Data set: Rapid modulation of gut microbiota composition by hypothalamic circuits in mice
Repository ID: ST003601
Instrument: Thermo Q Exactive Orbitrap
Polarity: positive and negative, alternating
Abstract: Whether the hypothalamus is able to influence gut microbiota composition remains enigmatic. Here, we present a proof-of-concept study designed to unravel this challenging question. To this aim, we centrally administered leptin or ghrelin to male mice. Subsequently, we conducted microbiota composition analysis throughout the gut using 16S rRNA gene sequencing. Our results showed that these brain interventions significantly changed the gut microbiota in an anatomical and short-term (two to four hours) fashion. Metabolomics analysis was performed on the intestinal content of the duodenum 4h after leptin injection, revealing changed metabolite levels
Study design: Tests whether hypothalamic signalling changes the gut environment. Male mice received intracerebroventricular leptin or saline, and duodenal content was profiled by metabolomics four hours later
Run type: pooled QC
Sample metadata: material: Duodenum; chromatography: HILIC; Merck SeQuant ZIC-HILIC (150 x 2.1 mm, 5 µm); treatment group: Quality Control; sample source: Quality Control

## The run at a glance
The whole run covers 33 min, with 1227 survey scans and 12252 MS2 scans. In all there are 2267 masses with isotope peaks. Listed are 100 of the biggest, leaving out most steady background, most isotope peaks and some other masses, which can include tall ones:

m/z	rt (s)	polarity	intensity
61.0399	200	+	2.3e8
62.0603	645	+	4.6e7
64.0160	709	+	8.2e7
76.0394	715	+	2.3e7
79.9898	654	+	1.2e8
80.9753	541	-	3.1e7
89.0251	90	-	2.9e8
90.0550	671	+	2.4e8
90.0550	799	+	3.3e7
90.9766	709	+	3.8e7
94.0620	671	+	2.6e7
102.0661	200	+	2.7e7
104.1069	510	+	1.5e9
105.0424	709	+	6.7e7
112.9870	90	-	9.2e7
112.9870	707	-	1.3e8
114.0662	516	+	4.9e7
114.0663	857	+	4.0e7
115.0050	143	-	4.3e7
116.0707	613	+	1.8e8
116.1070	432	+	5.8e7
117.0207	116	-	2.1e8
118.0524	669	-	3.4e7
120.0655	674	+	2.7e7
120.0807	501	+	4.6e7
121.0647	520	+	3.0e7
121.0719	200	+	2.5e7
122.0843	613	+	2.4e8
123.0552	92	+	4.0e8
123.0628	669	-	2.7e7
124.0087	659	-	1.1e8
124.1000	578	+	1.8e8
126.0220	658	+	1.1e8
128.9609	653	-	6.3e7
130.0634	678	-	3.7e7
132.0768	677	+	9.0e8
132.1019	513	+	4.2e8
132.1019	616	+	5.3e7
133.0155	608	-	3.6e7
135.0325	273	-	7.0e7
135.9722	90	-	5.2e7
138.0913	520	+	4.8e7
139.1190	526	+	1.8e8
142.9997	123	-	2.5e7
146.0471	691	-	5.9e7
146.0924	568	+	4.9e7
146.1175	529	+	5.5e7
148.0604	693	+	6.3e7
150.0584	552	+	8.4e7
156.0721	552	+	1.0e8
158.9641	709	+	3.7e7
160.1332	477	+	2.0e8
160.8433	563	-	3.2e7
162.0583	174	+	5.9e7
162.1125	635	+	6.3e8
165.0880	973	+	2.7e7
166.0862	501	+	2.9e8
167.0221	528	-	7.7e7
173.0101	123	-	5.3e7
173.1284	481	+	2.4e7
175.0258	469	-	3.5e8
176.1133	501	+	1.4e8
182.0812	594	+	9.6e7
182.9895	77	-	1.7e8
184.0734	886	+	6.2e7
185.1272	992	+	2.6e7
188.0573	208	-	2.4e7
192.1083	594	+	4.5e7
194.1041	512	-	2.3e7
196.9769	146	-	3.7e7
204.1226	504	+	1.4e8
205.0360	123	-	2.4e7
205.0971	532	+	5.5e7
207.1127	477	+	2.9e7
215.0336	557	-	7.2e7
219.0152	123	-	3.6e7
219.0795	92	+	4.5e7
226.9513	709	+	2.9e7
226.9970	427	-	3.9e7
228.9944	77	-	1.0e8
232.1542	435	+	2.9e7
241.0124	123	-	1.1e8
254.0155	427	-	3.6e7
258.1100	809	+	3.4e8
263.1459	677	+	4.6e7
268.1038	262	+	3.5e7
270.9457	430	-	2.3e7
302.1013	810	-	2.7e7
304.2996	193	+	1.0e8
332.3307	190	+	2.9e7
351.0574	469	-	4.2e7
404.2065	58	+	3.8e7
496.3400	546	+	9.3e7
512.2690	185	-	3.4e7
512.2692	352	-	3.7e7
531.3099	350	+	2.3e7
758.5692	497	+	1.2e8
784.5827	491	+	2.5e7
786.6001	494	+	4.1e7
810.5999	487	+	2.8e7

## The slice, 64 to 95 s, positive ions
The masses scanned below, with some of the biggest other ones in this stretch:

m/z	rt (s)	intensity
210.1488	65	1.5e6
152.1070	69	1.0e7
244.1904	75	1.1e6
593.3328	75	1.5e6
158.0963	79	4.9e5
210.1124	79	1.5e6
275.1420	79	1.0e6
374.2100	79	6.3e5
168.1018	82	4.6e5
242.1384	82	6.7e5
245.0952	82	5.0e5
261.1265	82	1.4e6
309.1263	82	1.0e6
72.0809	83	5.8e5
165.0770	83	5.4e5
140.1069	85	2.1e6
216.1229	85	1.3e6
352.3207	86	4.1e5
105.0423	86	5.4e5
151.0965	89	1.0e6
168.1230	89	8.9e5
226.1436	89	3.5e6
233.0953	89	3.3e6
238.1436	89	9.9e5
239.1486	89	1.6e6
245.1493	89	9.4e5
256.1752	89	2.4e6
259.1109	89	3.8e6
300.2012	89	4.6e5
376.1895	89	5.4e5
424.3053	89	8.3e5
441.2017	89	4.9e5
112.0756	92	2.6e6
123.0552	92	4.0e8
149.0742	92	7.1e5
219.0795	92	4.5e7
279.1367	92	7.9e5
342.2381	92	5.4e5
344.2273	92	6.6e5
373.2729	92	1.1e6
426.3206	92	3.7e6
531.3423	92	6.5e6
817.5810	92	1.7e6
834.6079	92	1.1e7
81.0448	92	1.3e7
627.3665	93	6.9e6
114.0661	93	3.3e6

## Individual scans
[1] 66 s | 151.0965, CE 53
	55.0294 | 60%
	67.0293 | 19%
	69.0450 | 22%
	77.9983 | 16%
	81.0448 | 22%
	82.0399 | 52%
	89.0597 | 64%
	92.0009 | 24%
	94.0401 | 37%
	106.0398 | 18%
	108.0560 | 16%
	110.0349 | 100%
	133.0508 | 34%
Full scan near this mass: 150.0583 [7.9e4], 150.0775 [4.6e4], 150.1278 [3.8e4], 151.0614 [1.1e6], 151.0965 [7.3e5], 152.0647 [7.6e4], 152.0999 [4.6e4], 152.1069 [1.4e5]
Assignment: Composition C6H15O4+; not identified further. The spectrum may be mixed.

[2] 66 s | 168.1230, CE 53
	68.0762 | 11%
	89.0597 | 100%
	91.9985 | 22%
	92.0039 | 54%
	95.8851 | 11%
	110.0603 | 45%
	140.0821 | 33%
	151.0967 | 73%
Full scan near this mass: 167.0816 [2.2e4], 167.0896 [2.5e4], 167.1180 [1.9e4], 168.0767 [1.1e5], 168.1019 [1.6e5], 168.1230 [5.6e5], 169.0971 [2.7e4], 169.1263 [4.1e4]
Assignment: Likely Triethylene glycol, OCCOCCOCCO (C6H14O4, [M+NH4]+).

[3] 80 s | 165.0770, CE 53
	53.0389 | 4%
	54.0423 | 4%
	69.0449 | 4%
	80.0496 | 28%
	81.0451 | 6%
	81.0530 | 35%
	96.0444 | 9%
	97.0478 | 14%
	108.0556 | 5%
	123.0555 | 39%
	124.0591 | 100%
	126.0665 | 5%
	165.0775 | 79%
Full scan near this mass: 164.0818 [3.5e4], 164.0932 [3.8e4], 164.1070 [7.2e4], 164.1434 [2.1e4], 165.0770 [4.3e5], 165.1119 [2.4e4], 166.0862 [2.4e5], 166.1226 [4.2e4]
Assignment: Composition C7H9N4O+; not identified further. A better scan would help confirm this. Some main peaks are unassigned, so the spectrum may be mixed.

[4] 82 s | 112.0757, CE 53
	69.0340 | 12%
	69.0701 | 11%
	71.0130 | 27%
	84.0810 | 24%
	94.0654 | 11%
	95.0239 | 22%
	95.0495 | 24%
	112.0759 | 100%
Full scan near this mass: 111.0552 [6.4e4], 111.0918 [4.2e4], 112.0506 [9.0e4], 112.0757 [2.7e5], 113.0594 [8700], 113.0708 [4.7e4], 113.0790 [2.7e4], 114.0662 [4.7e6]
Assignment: C6H10NO+; most likely C6H9NO as [M+H]+. No structure assigned.
Possible structures for C6H9NO [M+H]+ (probability): N-Vinyl-2-pyrrolidone, C=CN1CCCC1=O (0.33); 3-Ethylidene-2-pyrrolidone, CC=C1CCNC1=O (0.06); 4-methylidenepiperidin-2-one, C=C1CCNC(=O)C1 (0.06); not listed (0.55)
Assigned peaks: m/z 112.0759 C6H10NO+ precursor; m/z 95.0495 C6H7O+; m/z 94.0654 C6H8N+; m/z 84.0810 C5H10N+; m/z 69.0701 C5H9+; m/z 69.0340 C4H5O+

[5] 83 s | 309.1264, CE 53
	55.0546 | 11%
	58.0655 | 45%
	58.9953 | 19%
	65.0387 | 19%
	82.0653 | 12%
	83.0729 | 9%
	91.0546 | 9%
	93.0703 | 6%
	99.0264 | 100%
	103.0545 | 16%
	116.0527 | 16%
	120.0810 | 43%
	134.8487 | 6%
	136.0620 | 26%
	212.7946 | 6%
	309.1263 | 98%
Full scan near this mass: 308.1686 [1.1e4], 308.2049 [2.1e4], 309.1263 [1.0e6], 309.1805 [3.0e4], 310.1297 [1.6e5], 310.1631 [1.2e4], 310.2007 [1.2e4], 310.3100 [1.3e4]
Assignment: C15H21N2O3S+; most likely C15H20N2O3S as [M+H]+. No structure assigned. Likely class: Carboxylic acids and derivatives.
Possible structures for C15H20N2O3S [M+H]+ (probability): CC1(C)NC(C(=O)NC(Cc2ccccc2)C(=O)O)CS1 (in silico) (0.20); not listed (0.80)
Assigned peaks: m/z 309.1263 C15H21N2O3S+ precursor; m/z 120.0810 C8H10N+; m/z 116.0527 C5H10NS+; m/z 103.0545 C8H7+; m/z 99.0264 C5H7S+; m/z 93.0703 C7H9+; m/z 91.0546 C7H7+; m/z 82.0653 C5H8N+; m/z 65.0387 C5H5+; m/z 58.9953 C2H3S+; m/z 58.0655 C3H8N+; m/z 55.0546 C4H7+

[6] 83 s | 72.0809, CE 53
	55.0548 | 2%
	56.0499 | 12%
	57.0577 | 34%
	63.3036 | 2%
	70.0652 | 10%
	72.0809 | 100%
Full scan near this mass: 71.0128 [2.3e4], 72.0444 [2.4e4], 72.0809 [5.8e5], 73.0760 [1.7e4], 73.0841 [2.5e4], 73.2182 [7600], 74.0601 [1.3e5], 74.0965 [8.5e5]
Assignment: Composition C4H10N+; not identified further. Possibly formed in the source.
Assigned peaks: m/z 72.0809 C4H10N+ precursor; m/z 56.0499 C3H6N+; m/z 55.0548 C4H7+

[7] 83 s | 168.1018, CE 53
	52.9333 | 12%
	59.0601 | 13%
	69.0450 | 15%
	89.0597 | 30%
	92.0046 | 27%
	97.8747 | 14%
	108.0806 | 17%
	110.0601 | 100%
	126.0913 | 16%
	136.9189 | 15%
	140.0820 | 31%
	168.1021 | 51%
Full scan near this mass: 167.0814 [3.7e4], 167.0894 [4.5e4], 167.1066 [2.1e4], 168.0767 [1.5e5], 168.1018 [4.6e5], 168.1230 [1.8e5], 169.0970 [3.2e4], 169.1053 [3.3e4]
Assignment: Best ion formula, uncertain: C9H14NO2+.
Possible structures for C9H13NO2 [M+H]+ (probability): 1-(4-hydroxy-2,6-dimethyl-5,6-dihydropyridin-3-yl)ethanone, CC(=O)C1=C(O)CC(C)N=C1C (0.08); CC(=O)c1oc(C(C)C)nc1C (in silico) (0.04); not listed (0.88)
Assigned peaks: m/z 168.1021 C9H14NO2+ precursor; m/z 126.0913 C7H12NO+; m/z 110.0601 C6H8NO+; m/z 108.0806 C7H10N+

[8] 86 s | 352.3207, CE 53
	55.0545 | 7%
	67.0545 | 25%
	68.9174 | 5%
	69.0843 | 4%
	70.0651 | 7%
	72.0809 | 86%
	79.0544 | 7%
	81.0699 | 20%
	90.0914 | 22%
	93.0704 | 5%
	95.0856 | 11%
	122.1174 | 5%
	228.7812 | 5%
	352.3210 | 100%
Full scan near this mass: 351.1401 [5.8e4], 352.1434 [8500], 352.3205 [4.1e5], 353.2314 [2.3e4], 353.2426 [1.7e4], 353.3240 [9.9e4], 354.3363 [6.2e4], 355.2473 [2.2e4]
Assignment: Tentatively 2-(dimethylamino)ethyl (9Z,12Z)-octadeca-9,12-dienoate, CCCCCC=CCC=CCCCCCCCC(=O)OCCN(C)C or a related isomer (C22H41NO2, [M+H]+). Likely class: Fatty Acyls.
Assigned peaks: m/z 352.3210 C22H42NO2+ precursor; m/z 95.0856 C7H11+; m/z 93.0704 C7H9+; m/z 90.0914 C4H12NO+; m/z 81.0699 C6H9+; m/z 79.0544 C6H7+; m/z 72.0809 C4H10N+; m/z 70.0651 C4H8N+; m/z 67.0545 C5H7+; m/z 55.0545 C4H7+

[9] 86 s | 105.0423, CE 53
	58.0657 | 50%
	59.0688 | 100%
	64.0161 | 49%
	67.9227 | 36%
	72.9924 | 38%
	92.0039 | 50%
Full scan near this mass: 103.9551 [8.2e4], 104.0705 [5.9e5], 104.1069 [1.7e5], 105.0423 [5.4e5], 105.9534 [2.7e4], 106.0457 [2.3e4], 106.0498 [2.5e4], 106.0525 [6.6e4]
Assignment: Composition C4H6N2Na+; not identified further. Another ion of the same compound would help confirm this. Some main peaks are unassigned, so the spectrum may be mixed.

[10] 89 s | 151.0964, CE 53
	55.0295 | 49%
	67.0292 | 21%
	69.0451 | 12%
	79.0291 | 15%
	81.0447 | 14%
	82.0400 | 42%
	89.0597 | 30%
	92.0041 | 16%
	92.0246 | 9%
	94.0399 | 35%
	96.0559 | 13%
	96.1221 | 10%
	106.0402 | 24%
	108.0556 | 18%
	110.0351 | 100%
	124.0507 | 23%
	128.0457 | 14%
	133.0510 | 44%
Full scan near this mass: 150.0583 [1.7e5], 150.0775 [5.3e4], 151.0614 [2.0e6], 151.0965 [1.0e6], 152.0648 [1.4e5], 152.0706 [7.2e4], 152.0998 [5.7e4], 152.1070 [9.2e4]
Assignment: This mass peaks at the same time as that of scan 2, and together they fit one molecule, C6H14O4, as [M+NH4]+ there and [M+H]+ here. That would make the ion C6H15O4+.

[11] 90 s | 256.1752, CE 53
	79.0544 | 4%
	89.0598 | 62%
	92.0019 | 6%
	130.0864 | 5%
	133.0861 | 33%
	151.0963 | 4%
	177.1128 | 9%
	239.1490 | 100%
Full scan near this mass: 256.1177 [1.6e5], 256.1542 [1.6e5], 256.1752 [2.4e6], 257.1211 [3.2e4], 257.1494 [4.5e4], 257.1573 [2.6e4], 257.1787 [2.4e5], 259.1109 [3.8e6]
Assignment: Likely pentaethylene glycol, OCCOCCOCCOCCOCCO (C10H22O6, [M+NH4]+). Likely class: Organooxygen compounds.
Possible structures for C10H22O6 [M+NH4]+ (probability): pentaethylene glycol, OCCOCCOCCOCCOCCO (0.90); not listed (0.10)
Assigned peaks: m/z 239.1490 C10H23O6+; m/z 177.1128 C8H17O4+; m/z 151.0963 C6H15O4+; m/z 133.0861 C6H13O3+; m/z 89.0598 C4H9O2+; m/z 79.0544 C6H7+

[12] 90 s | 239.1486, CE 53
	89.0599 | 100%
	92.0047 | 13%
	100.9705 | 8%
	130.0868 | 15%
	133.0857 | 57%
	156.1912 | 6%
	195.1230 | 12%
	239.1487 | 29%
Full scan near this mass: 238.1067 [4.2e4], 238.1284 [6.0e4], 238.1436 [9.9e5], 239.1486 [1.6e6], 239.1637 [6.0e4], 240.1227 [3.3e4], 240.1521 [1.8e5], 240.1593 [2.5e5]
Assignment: Comes out with scan 11, and the two masses fit one molecule, C10H22O6, as [M+NH4]+ there and [M+H]+ here. Likely pentaethylene glycol, OCCOCCOCCOCCOCCO (C10H22O6, [M+H]+). Likely class: Organooxygen compounds.
Possible structures for C10H22O6 [M+H]+ (probability): pentaethylene glycol, OCCOCCOCCOCCOCCO (0.87); not listed (0.13)
Assigned peaks: m/z 239.1487 C10H23O6+ precursor; m/z 195.1230 C8H19O5+; m/z 133.0857 C6H13O3+; m/z 89.0599 C4H9O2+

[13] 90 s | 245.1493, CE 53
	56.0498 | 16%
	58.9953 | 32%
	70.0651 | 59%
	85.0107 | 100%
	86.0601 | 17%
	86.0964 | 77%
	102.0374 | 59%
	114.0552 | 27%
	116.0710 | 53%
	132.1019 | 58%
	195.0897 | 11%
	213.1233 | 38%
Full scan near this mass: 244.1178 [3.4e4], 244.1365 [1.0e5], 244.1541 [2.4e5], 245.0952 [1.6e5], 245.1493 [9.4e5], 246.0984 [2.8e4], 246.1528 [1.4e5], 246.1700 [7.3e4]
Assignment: C11H21N2O4+; most likely C11H20N2O4 as [M+H]+. No structure assigned. Likely class: Carboxylic acids and derivatives.
Assigned peaks: m/z 213.1233 C10H17N2O3+; m/z 195.0897 C10H13NO3+•; m/z 132.1019 C6H14NO2+; m/z 116.0710 C5H10NO2+; m/z 114.0552 C5H8NO2+; m/z 86.0964 C5H12N+; m/z 86.0601 C4H8NO+; m/z 70.0651 C4H8N+; m/z 56.0498 C3H6N+

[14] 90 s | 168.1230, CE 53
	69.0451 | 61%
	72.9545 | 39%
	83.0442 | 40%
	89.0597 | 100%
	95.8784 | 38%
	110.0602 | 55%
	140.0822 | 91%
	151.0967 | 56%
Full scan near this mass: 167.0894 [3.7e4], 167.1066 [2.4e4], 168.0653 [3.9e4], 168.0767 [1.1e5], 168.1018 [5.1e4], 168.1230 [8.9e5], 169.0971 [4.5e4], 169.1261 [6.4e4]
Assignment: Likely Triethylene glycol, OCCOCCOCCO (C6H14O4, [M+NH4]+). Some main peaks are unassigned, so the spectrum may be mixed.

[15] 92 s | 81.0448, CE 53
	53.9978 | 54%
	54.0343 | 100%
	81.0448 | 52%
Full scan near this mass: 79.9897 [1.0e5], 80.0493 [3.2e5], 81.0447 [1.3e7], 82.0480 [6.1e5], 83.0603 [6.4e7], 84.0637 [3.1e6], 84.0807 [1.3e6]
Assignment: C4H5N2+; most likely C4H4N2 as [M+H]+. No structure assigned.
Possible structures for C4H4N2 [M+H]+ (probability): Pyrimidine, c1cncnc1 (0.37); Pyrazine, c1cnccn1 (0.14); Pyridazine, c1ccnnc1 (0.05); not listed (0.44)
Assigned peaks: m/z 81.0448 C4H5N2+ precursor; m/z 54.0343 C3H4N+

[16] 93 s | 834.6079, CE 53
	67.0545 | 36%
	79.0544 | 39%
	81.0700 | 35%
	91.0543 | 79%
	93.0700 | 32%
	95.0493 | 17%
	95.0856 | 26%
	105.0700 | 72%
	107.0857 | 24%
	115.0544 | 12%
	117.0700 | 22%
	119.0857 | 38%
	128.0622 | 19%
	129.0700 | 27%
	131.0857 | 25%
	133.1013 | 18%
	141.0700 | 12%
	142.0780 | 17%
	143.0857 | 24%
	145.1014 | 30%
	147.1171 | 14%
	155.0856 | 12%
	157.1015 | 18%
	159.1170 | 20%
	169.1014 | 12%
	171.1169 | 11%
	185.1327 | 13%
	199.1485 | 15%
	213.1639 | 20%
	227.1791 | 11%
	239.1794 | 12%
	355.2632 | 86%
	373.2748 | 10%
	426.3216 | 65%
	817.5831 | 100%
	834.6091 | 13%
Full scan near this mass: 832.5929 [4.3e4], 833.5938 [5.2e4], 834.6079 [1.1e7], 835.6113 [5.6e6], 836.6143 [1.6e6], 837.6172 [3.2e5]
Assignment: Tentatively cholic acid, CC(CCC(=O)O)C1CCC2C3C(O)CC4CC(O)CCC4(C)C3CC(O)C12C (C24H40O5, [2M+NH4]+). Likely class: Steroids and steroid derivatives. Another ion of the same compound would help confirm this.
Assigned peaks: m/z 834.6091 C48H84NO10+ precursor; m/z 817.5831 C48H81O10+; m/z 426.3216 C24H44NO5+; m/z 373.2748 C24H37O3+; m/z 355.2632 C24H35O2+; m/z 239.1794 C18H23+; m/z 227.1791 C17H23+; m/z 213.1639 C16H21+; m/z 199.1485 C15H19+; m/z 185.1327 C14H17+; m/z 171.1169 C13H15+; m/z 169.1014 C13H13+; m/z 159.1170 C12H15+; m/z 157.1015 C12H13+; m/z 155.0856 C12H11+; m/z 147.1171 C11H15+; m/z 145.1014 C11H13+; m/z 143.0857 C11H11+; m/z 142.0780 C11H10+•; m/z 141.0700 C11H9+; m/z 133.1013 C10H13+; m/z 131.0857 C10H11+; m/z 129.0700 C10H9+; m/z 128.0622 C10H8+•; m/z 119.0857 C9H11+; m/z 117.0700 C9H9+; m/z 115.0544 C9H7+; m/z 107.0857 C8H11+; m/z 105.0700 C8H9+; m/z 95.0856 C7H11+; m/z 95.0493 C6H7O+; m/z 93.0700 C7H9+; m/z 91.0543 C7H7+; m/z 81.0700 C6H9+; m/z 79.0544 C6H7+; m/z 67.0545 C5H7+

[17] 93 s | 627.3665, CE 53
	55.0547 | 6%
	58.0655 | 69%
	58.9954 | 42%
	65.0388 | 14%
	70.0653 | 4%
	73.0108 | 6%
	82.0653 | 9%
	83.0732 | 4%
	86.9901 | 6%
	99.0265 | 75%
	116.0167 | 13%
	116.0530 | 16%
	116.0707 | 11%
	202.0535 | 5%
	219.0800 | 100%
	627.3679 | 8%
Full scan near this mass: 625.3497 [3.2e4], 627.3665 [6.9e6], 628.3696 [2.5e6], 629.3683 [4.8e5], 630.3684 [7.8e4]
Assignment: Not annotated.

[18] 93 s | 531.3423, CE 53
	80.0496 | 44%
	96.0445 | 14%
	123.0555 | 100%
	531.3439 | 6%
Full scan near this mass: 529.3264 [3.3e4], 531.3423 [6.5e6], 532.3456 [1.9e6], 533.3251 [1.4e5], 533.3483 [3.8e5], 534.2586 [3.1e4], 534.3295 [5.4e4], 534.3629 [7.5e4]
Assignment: Candidate ion formulas, none certain: C30H47N2O6+ 0.76. Assuming C30H47N2O6+: assigned ions: 123.0555 C6H7N2O+, 96.0445 C5H6NO+, 80.0496 C5H6N+.

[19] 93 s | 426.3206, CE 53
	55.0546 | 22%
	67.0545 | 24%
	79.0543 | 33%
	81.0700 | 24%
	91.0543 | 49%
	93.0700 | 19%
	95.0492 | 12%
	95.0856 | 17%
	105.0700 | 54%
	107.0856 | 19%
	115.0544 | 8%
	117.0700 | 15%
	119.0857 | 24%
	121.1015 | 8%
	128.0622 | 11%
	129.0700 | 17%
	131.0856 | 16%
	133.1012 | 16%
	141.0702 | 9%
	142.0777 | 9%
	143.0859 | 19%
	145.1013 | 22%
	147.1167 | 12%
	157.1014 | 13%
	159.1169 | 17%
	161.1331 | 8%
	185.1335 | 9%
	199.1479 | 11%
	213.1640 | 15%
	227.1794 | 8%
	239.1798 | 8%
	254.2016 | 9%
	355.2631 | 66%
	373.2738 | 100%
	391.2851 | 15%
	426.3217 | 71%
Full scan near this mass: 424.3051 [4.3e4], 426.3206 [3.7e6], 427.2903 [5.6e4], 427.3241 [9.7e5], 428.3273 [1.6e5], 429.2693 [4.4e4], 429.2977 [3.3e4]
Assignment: Appears at about the same time as scan 16, and together they fit one molecule, C24H40O5, as [2M+NH4]+ there and [M+NH4]+ here. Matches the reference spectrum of cholic acid. Formula C24H40O5, ion [M+NH4]+, structure CC(CCC(=O)O)C1CCC2C3C(O)CC4CC(O)CCC4(C)C3CC(O)C12C. Compound class: Lipids and lipid-like molecules / Steroids and steroid derivatives.
Assigned peaks: m/z 426.3217 C24H44NO5+ precursor; m/z 391.2851 C24H39O4+; m/z 373.2738 C24H37O3+; m/z 355.2631 C24H35O2+; m/z 227.1794 C17H23+; m/z 213.1640 C16H21+; m/z 199.1479 C15H19+; m/z 185.1335 C14H17+; m/z 161.1331 C12H17+; m/z 159.1169 C12H15+; m/z 157.1014 C12H13+; m/z 147.1167 C11H15+; m/z 145.1013 C11H13+; m/z 143.0859 C11H11+; m/z 133.1012 C10H13+; m/z 131.0856 C10H11+; m/z 121.1015 C9H13+; m/z 119.0857 C9H11+; m/z 117.0700 C9H9+; m/z 107.0856 C8H11+; m/z 105.0700 C8H9+; m/z 95.0856 C7H11+; m/z 93.0700 C7H9+; m/z 91.0543 C7H7+; m/z 81.0700 C6H9+; m/z 79.0543 C6H7+; m/z 67.0545 C5H7+; m/z 55.0546 C4H7+

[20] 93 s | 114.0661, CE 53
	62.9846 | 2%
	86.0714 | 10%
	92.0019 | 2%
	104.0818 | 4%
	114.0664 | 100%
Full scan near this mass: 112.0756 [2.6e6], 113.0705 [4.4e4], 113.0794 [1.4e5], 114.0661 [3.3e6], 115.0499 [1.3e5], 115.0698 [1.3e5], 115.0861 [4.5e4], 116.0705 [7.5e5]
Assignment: C4H8N3O+; most likely C4H7N3O as [M+H]+. No structure assigned.
Possible structures for C4H7N3O [M+H]+ (probability): Creatinine, Cn1cc(O)nc1N (0.29); 2-amino-3-methylimidazol-4-ol, Cn1c(O)cnc1N (0.03); not listed (0.68)
Assigned peaks: m/z 114.0664 C4H8N3O+ precursor; m/z 86.0714 C3H8N3+

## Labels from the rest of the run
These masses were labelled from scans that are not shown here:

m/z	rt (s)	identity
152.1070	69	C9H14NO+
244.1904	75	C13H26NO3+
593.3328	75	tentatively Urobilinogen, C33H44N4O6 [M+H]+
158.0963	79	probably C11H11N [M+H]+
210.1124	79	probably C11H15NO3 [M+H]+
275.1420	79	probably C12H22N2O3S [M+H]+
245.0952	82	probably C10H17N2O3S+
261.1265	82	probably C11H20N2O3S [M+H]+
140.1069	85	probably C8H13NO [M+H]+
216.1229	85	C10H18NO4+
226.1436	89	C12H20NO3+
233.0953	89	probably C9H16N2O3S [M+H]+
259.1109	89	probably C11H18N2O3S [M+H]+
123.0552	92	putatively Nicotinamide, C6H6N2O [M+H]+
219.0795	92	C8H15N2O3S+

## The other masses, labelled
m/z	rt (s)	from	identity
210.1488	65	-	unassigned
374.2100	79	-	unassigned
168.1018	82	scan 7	tentatively C9H14NO2+
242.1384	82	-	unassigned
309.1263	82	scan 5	probably C15H20N2O3S [M+H]+
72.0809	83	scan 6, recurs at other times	C4H10N+ (perhaps background, or a peak's tail)
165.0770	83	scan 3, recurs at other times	probably C7H9N4O+ (the spectrum may be mixed) (perhaps background, or a peak's tail)
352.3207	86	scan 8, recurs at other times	tentatively 2-(dimethylamino)ethyl (9Z,12Z)-octadeca-9,12-dienoate or an isomer, C22H41NO2 [M+H]+ (perhaps background, or a peak's tail)
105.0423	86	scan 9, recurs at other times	probably C4H6N2Na+ (the spectrum may be mixed) (perhaps background, or a peak's tail)
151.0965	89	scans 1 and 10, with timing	probably [M+H]+ of the molecule that gives 168.1230 (likely Triethylene glycol), usually a lab contaminant
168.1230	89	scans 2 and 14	likely Triethylene glycol, C6H14O4 [M+NH4]+, usually a lab contaminant
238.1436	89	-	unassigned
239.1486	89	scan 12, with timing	probably [M+H]+ of the molecule that gives 256.1752 (likely pentaethylene glycol), usually a lab contaminant
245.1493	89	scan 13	probably C11H20N2O4 [M+H]+
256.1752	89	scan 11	likely pentaethylene glycol, C10H22O6 [M+NH4]+, usually a lab contaminant
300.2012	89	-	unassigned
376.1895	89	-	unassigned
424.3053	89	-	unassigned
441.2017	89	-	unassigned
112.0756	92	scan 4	probably C6H9NO [M+H]+
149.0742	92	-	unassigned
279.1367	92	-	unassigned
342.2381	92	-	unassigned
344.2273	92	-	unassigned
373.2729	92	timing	probably [M+H-2H2O]+ of the molecule that gives 426.3206 (putatively cholic acid)
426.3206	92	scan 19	putatively cholic acid, C24H40O5 [M+NH4]+
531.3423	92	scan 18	unassigned
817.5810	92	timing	probably [2M+H]+ of the molecule that gives 426.3206 (putatively cholic acid)
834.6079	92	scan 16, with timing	probably [2M+NH4]+ of the molecule that gives 426.3206 (putatively cholic acid)
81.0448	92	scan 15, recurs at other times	probably C4H4N2 [M+H]+ (perhaps background, or a peak's tail)
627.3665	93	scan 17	unassigned
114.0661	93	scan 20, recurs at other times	probably C4H7N3O [M+H]+ (perhaps background, or a peak's tail)

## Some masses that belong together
- At 89 s, 2 masses probably come from one molecule, likely pentaethylene glycol (C10H22O6), usually a lab contaminant: 256.1752 [M+NH4]+ and 239.1486 [M+H]+.
- At 89 s, 2 masses probably come from one molecule, likely Triethylene glycol (C6H14O4), usually a lab contaminant: 168.1230 [M+NH4]+ and 151.0965 [M+H]+.
- At 92 s, 4 masses probably come from one molecule, putatively cholic acid (C24H40O5): 426.3206 [M+NH4]+, 373.2729 [M+H-2H2O]+, 817.5810 [2M+H]+ and 834.6079 [2M+NH4]+.